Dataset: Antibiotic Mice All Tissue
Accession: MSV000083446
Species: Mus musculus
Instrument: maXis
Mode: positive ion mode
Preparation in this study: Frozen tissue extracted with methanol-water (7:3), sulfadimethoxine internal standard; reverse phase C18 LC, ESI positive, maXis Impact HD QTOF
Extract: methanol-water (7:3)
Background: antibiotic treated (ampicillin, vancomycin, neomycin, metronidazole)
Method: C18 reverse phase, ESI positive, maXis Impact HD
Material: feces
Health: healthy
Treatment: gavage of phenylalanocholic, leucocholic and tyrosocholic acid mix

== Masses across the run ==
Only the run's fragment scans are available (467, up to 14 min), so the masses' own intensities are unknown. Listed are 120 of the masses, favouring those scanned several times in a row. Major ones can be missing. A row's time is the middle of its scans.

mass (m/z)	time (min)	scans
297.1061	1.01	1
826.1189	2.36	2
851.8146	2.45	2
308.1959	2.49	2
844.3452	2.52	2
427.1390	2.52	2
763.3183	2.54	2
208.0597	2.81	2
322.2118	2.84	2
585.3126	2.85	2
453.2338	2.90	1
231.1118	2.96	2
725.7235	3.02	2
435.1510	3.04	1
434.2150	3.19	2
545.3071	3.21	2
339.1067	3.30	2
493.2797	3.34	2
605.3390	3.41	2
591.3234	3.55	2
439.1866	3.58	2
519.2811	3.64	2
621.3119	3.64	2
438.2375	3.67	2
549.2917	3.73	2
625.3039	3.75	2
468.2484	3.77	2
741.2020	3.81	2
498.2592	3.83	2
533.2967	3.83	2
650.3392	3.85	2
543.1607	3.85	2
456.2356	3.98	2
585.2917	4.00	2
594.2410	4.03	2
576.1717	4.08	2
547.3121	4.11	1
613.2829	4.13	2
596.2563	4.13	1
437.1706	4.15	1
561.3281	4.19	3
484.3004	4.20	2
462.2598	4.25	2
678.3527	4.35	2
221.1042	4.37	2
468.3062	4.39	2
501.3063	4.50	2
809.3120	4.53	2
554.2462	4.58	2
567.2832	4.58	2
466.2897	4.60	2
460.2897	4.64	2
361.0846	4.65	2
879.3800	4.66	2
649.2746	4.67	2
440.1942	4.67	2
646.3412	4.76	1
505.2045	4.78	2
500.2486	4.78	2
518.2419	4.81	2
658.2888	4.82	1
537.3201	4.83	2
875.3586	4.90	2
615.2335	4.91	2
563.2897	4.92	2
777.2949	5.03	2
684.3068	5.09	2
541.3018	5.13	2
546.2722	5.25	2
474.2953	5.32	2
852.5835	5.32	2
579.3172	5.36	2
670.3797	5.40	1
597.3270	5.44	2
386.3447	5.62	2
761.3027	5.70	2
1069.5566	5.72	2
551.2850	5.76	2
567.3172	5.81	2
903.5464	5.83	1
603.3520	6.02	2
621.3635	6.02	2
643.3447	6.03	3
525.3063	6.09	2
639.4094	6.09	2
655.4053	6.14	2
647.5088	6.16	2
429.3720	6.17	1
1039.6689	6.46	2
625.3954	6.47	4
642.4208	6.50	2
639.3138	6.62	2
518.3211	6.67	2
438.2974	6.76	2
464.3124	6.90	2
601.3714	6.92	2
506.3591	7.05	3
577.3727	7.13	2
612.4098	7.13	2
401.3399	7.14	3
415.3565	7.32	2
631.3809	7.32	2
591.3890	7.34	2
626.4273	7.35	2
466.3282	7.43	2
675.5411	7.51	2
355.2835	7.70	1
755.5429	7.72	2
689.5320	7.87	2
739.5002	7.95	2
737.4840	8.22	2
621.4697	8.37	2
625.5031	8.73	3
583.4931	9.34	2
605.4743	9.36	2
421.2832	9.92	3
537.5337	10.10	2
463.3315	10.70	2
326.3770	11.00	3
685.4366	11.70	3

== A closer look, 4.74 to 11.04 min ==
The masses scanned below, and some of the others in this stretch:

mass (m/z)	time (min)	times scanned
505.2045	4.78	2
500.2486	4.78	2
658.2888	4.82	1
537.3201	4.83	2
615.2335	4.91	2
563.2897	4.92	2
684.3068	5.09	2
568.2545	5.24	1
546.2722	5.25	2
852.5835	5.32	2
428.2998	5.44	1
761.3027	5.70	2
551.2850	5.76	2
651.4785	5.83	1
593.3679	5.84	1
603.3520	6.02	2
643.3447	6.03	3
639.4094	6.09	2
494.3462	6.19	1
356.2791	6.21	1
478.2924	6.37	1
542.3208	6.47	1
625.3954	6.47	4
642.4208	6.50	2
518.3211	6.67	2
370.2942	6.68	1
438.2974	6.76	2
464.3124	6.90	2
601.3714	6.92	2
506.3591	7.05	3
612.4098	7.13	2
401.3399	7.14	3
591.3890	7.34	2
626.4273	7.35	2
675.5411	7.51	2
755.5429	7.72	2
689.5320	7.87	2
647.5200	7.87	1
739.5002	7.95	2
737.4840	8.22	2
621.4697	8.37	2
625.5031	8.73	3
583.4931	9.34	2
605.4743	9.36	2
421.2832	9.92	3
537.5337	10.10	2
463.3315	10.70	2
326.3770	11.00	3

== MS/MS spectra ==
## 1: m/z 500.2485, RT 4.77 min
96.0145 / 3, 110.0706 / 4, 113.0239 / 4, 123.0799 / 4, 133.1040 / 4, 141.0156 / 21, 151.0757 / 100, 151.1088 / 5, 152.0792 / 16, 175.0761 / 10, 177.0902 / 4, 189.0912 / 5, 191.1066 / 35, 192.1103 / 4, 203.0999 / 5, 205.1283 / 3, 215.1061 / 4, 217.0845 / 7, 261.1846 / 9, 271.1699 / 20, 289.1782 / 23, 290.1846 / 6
C24H38NO10+; most likely C24H34O10 as [M+NH4]+. No structure assigned.
Peak formulas, by exact mass: m/z 289.1782 C18H25O3+; m/z 271.1699 C18H23O2+; m/z 261.1846 C17H25O2+; m/z 191.1066 C12H15O2+; m/z 189.0912 C12H13O2+; m/z 177.0902 C11H13O2+; m/z 175.0761 C11H11O2+; m/z 151.0757 C9H11O2+; m/z 123.0799 C8H11O+; m/z 113.0239 C5H5O3+

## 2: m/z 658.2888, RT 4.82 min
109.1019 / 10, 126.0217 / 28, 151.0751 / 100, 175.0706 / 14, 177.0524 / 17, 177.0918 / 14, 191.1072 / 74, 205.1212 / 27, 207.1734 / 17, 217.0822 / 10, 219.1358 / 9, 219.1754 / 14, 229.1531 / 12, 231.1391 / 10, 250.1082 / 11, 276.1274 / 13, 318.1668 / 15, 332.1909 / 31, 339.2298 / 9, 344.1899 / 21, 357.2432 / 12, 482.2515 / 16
C33H37FN9O5+ fits the precursor's mass; [M+H]+ of C33H36FN9O5. Structure not assigned.
Peak formulas, by exact mass: m/z 231.1391 C12H20FO3+; m/z 219.1754 C12H24FO2+; m/z 177.0918 C8H14FO3+; m/z 175.0706 C6H11N2O4+; m/z 151.0751 C9H11O2+; m/z 109.1019 C8H13+

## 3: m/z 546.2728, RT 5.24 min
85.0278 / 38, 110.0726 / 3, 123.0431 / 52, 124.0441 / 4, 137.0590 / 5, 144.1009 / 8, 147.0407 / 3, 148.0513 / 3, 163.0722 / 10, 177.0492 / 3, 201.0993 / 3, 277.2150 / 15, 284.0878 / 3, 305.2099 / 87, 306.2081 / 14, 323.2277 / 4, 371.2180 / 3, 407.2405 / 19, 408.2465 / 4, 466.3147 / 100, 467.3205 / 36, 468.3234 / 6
C26H44NO9S+; most likely C26H43NO9S as [M+H]+. No structure assigned.
Ranked candidates for C26H43NO9S [M+H]+: 22% C[N+](C)(C)CC(CC(=O)[O-])OC(=O)CCCCCCCCCCCCc1cc(O)cc(OS(=O)(=O)O)c1 (in silico); 78% other
Peak formulas, by exact mass: m/z 466.3147 C26H44NO6+ (SO3 lost); m/z 407.2405 C23H35O6+; m/z 306.2081 C15H32NO3S+; m/z 305.2099 C19H29O3+; m/z 277.2150 C18H29O2+; m/z 144.1009 C7H14NO2+; m/z 137.0590 C8H9O2+; m/z 123.0431 C7H7O2+; m/z 85.0278 C4H5O2+

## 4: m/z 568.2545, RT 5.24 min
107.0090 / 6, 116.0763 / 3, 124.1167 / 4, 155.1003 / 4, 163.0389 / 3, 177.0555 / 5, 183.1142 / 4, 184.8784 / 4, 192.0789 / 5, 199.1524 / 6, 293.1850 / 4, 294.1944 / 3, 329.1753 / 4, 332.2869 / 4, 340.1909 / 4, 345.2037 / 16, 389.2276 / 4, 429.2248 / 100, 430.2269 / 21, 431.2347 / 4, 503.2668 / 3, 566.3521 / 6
Comes out with scan 3, and the two masses fit one molecule, C26H43NO9S, as [M+H]+ there and [M+Na]+ here. So this ion is probably C26H43NNaO9S+.
Peak formulas, by exact mass: m/z 345.2037 C19H30NaO4+; m/z 329.1753 C15H30NaO4S+

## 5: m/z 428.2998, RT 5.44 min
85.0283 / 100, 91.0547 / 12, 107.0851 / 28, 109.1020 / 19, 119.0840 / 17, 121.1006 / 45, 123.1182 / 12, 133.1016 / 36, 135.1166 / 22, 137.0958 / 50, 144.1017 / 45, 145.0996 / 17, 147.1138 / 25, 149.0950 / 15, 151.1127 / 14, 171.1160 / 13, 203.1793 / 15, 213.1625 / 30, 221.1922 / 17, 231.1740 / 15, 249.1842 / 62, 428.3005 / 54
acylcarnitine; CAR 16:2;O2; C23H41NO6; [M+H]+.
Peak formulas, by exact mass: m/z 428.3005 C23H42NO6+ precursor; m/z 249.1842 C16H25O2+; m/z 231.1740 C16H23O+; m/z 213.1625 C16H21+; m/z 203.1793 C15H23+; m/z 171.1160 C13H15+; m/z 149.0950 C10H13O+; m/z 144.1017 C7H14NO2+; m/z 137.0958 C9H13O+; m/z 135.1166 C10H15+; m/z 133.1016 C10H13+; m/z 121.1006 C9H13+; m/z 109.1020 C8H13+; m/z 107.0851 C8H11+; m/z 91.0547 C7H7+; m/z 85.0283 C4H5O2+

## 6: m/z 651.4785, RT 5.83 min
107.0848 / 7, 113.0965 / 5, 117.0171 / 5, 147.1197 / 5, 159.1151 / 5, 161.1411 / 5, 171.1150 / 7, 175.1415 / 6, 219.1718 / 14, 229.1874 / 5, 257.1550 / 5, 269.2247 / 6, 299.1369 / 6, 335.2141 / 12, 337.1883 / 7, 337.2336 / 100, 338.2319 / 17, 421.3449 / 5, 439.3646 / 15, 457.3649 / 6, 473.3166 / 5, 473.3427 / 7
Fragments with one fitting formula: 113.0965 C7H13O+, 107.0848 C8H11+. No confident formula. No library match.

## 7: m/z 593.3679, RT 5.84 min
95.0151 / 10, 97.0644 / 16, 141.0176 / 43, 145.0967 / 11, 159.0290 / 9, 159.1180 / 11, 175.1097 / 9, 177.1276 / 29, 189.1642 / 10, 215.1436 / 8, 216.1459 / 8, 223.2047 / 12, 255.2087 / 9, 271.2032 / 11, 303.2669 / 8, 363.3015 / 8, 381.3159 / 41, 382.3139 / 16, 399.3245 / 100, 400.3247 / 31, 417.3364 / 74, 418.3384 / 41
C33H53O9+; most likely C33H52O9 as [M+H]+. No structure assigned.
Peak formulas, by exact mass: m/z 417.3364 C27H45O3+; m/z 399.3245 C27H43O2+; m/z 381.3159 C27H41O+; m/z 303.2669 C21H35O+; m/z 223.2047 C15H27O+; m/z 215.1436 C15H19O+; m/z 189.1642 C14H21+; m/z 177.1276 C12H17O+; m/z 159.0290 C6H7O5+; m/z 141.0176 C6H5O4+; m/z 97.0644 C6H9O+

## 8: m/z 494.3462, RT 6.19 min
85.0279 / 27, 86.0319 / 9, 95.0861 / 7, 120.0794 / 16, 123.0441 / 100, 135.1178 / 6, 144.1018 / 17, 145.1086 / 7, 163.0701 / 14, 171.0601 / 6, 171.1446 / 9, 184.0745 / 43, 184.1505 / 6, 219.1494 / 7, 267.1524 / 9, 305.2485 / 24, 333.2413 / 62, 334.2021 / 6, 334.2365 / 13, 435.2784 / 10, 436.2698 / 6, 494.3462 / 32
Fragments with one fitting formula: 144.1018 C7H14NO2+, 123.0441 C7H7O2+, 85.0279 C4H5O2+. No confident formula. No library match.

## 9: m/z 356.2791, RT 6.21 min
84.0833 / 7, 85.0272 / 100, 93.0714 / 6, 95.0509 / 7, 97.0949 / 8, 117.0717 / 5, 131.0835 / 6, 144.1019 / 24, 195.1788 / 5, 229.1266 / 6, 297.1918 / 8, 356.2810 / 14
Ion formula C20H38NO4+; adduct and structure open. A better scan would help confirm this.

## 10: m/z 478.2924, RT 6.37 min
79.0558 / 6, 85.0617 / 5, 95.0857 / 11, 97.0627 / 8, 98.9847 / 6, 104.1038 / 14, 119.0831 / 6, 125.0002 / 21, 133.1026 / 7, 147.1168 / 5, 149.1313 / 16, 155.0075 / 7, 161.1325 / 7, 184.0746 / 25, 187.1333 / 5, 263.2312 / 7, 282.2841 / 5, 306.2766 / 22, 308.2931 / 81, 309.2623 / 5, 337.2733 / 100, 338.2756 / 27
Ion formula C23H45NO7P+; adduct and structure open. Class: Glycerophospholipids.
Peak formulas, by exact mass: m/z 337.2733 C21H37O3+; m/z 308.2931 C20H38NO+; m/z 187.1333 C10H19O3+; m/z 161.1325 C12H17+; m/z 149.1313 C11H17+; m/z 147.1168 C11H15+; m/z 125.0002 C2H6O4P+; m/z 98.9847 H4O4P+; m/z 95.0857 C7H11+

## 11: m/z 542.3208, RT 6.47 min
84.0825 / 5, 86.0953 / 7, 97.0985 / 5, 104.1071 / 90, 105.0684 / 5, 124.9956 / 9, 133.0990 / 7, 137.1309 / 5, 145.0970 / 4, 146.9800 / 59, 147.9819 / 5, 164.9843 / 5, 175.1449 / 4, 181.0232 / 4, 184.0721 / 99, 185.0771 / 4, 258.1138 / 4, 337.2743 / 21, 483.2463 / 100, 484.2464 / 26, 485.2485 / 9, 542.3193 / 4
Ion formula C26H50NNaO7P+; adduct and structure open.
Peak formulas, by exact mass: m/z 542.3193 C26H50NNaO7P+ precursor; m/z 483.2463 C23H41NaO7P+ (C3H9N lost); m/z 337.2743 C21H37O3+; m/z 181.0232 C3H11NaO5P+; m/z 104.1071 C5H14NO+; m/z 86.0953 C5H12N+

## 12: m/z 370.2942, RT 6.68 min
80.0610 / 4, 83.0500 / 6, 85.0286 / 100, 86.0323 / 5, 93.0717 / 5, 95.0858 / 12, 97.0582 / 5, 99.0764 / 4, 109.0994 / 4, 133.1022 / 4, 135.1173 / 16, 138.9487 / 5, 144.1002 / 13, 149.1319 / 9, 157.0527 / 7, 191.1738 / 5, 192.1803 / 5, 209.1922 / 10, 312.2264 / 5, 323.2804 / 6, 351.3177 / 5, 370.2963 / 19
Ion formula C21H40NO4+; adduct and structure open.
Peak formulas, by exact mass: m/z 370.2963 C21H40NO4+ precursor; m/z 149.1319 C11H17+; m/z 135.1173 C10H15+; m/z 95.0858 C7H11+; m/z 85.0286 C4H5O2+

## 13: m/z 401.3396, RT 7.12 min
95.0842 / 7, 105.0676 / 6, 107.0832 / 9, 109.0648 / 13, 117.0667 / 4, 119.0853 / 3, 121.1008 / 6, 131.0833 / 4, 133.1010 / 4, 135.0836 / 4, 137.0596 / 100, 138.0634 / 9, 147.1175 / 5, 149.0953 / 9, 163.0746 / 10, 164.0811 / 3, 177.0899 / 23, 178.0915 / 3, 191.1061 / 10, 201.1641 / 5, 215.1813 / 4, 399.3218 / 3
Ion formula C27H45O2+; adduct and structure open.
Peak formulas, by exact mass: m/z 201.1641 C15H21+; m/z 191.1061 C12H15O2+; m/z 177.0899 C11H13O2+; m/z 163.0746 C10H11O2+; m/z 149.0953 C10H13O+; m/z 147.1175 C11H15+; m/z 137.0596 C8H9O2+; m/z 133.1010 C10H13+; m/z 121.1008 C9H13+; m/z 109.0648 C7H9O+

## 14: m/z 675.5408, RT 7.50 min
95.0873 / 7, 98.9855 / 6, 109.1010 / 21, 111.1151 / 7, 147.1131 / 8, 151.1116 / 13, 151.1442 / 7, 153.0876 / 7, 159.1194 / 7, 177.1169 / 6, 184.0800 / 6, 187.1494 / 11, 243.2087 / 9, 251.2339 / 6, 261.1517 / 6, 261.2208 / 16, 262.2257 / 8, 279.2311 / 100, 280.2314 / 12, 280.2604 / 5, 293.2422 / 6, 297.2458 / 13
Ion formula probably C37H76N2O6P+. A better scan would help confirm this.
Peak formulas, by exact mass: m/z 279.2311 C18H31O2+; m/z 261.2208 C18H29O+; m/z 151.1116 C10H15O+; m/z 147.1131 C6H15N2O2+; m/z 109.1010 C8H13+

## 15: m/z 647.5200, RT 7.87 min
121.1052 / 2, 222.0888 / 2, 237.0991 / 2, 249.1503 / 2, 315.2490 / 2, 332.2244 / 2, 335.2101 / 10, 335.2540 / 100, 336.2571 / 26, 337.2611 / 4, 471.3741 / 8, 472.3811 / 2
Ion formula C38H72NaO6+; adduct and structure open. A better scan would help confirm this.
Peak formulas, by exact mass: m/z 335.2540 C19H36NaO3+

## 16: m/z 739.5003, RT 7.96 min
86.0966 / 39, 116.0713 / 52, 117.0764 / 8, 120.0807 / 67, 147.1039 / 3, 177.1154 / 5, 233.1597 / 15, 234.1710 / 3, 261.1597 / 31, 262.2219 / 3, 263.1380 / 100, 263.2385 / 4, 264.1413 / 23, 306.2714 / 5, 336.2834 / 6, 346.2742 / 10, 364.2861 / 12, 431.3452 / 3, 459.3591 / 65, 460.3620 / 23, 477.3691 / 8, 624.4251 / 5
C42H67N4O7+; most likely C42H66N4O7 as [M+H]+. No structure assigned. Class: Carboxylic acids and derivatives.
Peak formulas, by exact mass: m/z 624.4251 C38H58NO6+; m/z 477.3691 C28H49N2O4+; m/z 459.3591 C28H47N2O3+; m/z 364.2861 C25H36N2+•; m/z 346.2742 C22H36NO2+; m/z 263.1380 C14H19N2O3+; m/z 261.1597 C15H21N2O2+; m/z 233.1597 C9H21N4O3+; m/z 120.0807 C8H10N+; m/z 116.0713 C5H10NO2+; m/z 86.0966 C5H12N+

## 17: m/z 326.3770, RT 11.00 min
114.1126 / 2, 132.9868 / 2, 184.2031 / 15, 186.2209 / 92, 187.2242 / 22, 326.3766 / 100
Ion formula C22H48N+; adduct and structure open.
Peak formulas, by exact mass: m/z 326.3766 C22H48N+ precursor; m/z 186.2209 C12H28N+

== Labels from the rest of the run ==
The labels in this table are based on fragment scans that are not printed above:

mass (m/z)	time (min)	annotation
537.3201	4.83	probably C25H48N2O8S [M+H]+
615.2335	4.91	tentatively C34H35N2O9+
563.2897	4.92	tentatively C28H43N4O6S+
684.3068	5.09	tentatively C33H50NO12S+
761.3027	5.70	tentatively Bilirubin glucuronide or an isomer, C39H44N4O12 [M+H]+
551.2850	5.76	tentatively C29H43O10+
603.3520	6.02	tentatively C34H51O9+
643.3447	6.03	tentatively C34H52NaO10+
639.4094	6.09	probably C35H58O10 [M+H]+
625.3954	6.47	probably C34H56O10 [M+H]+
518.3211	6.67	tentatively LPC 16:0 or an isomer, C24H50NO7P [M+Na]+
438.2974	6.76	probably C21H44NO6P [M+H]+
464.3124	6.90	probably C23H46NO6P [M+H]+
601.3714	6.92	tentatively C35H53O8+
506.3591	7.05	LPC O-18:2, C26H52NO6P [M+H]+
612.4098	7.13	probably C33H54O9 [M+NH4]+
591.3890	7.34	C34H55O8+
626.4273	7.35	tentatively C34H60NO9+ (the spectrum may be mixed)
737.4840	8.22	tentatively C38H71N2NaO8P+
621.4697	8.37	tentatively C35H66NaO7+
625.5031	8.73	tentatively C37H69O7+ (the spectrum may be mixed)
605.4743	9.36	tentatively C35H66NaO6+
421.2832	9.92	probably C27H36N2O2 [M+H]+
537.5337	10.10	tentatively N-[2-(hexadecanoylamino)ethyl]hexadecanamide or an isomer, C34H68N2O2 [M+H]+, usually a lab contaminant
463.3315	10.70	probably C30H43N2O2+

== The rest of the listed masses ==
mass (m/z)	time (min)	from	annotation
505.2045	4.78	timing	probably [M+Na]+ of the molecule that gives 500.2486 (C24H34O10)
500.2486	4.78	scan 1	probably C24H34O10 [M+NH4]+
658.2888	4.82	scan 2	probably C33H36FN9O5 [M+H]+
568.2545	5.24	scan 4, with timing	probably [M+Na]+ of the molecule that gives 546.2722 (C26H43NO9S)
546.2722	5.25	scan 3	probably C26H43NO9S [M+H]+
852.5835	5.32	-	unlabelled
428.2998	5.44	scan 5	CAR 16:2;O2, C23H41NO6 [M+H]+
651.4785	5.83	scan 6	unlabelled
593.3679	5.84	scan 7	probably C33H52O9 [M+H]+
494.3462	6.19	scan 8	unlabelled
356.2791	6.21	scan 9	probably C20H38NO4+
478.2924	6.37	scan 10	C23H45NO7P+
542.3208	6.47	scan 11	C26H50NNaO7P+
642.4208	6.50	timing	probably [M+NH4]+ of the molecule that gives 625.3954 (C34H56O10)
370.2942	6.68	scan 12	C21H40NO4+
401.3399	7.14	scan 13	C27H45O2+
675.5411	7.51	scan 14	tentatively C37H76N2O6P+
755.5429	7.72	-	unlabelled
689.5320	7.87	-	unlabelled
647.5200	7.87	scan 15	probably C38H72NaO6+
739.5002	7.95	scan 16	probably C42H66N4O7 [M+H]+
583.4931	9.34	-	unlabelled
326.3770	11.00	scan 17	C22H48N+

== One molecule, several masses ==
- At 4.78 min, 2 masses probably come from one molecule, C24H34O10: 500.2486 [M+NH4]+ and 505.2045 [M+Na]+.
- At 5.25 min, 2 masses probably come from one molecule, C26H43NO9S: 546.2722 [M+H]+ and 568.2545 [M+Na]+.
- At 6.47 min, 2 masses probably come from one molecule, C34H56O10: 625.3954 [M+H]+ and 642.4208 [M+NH4]+.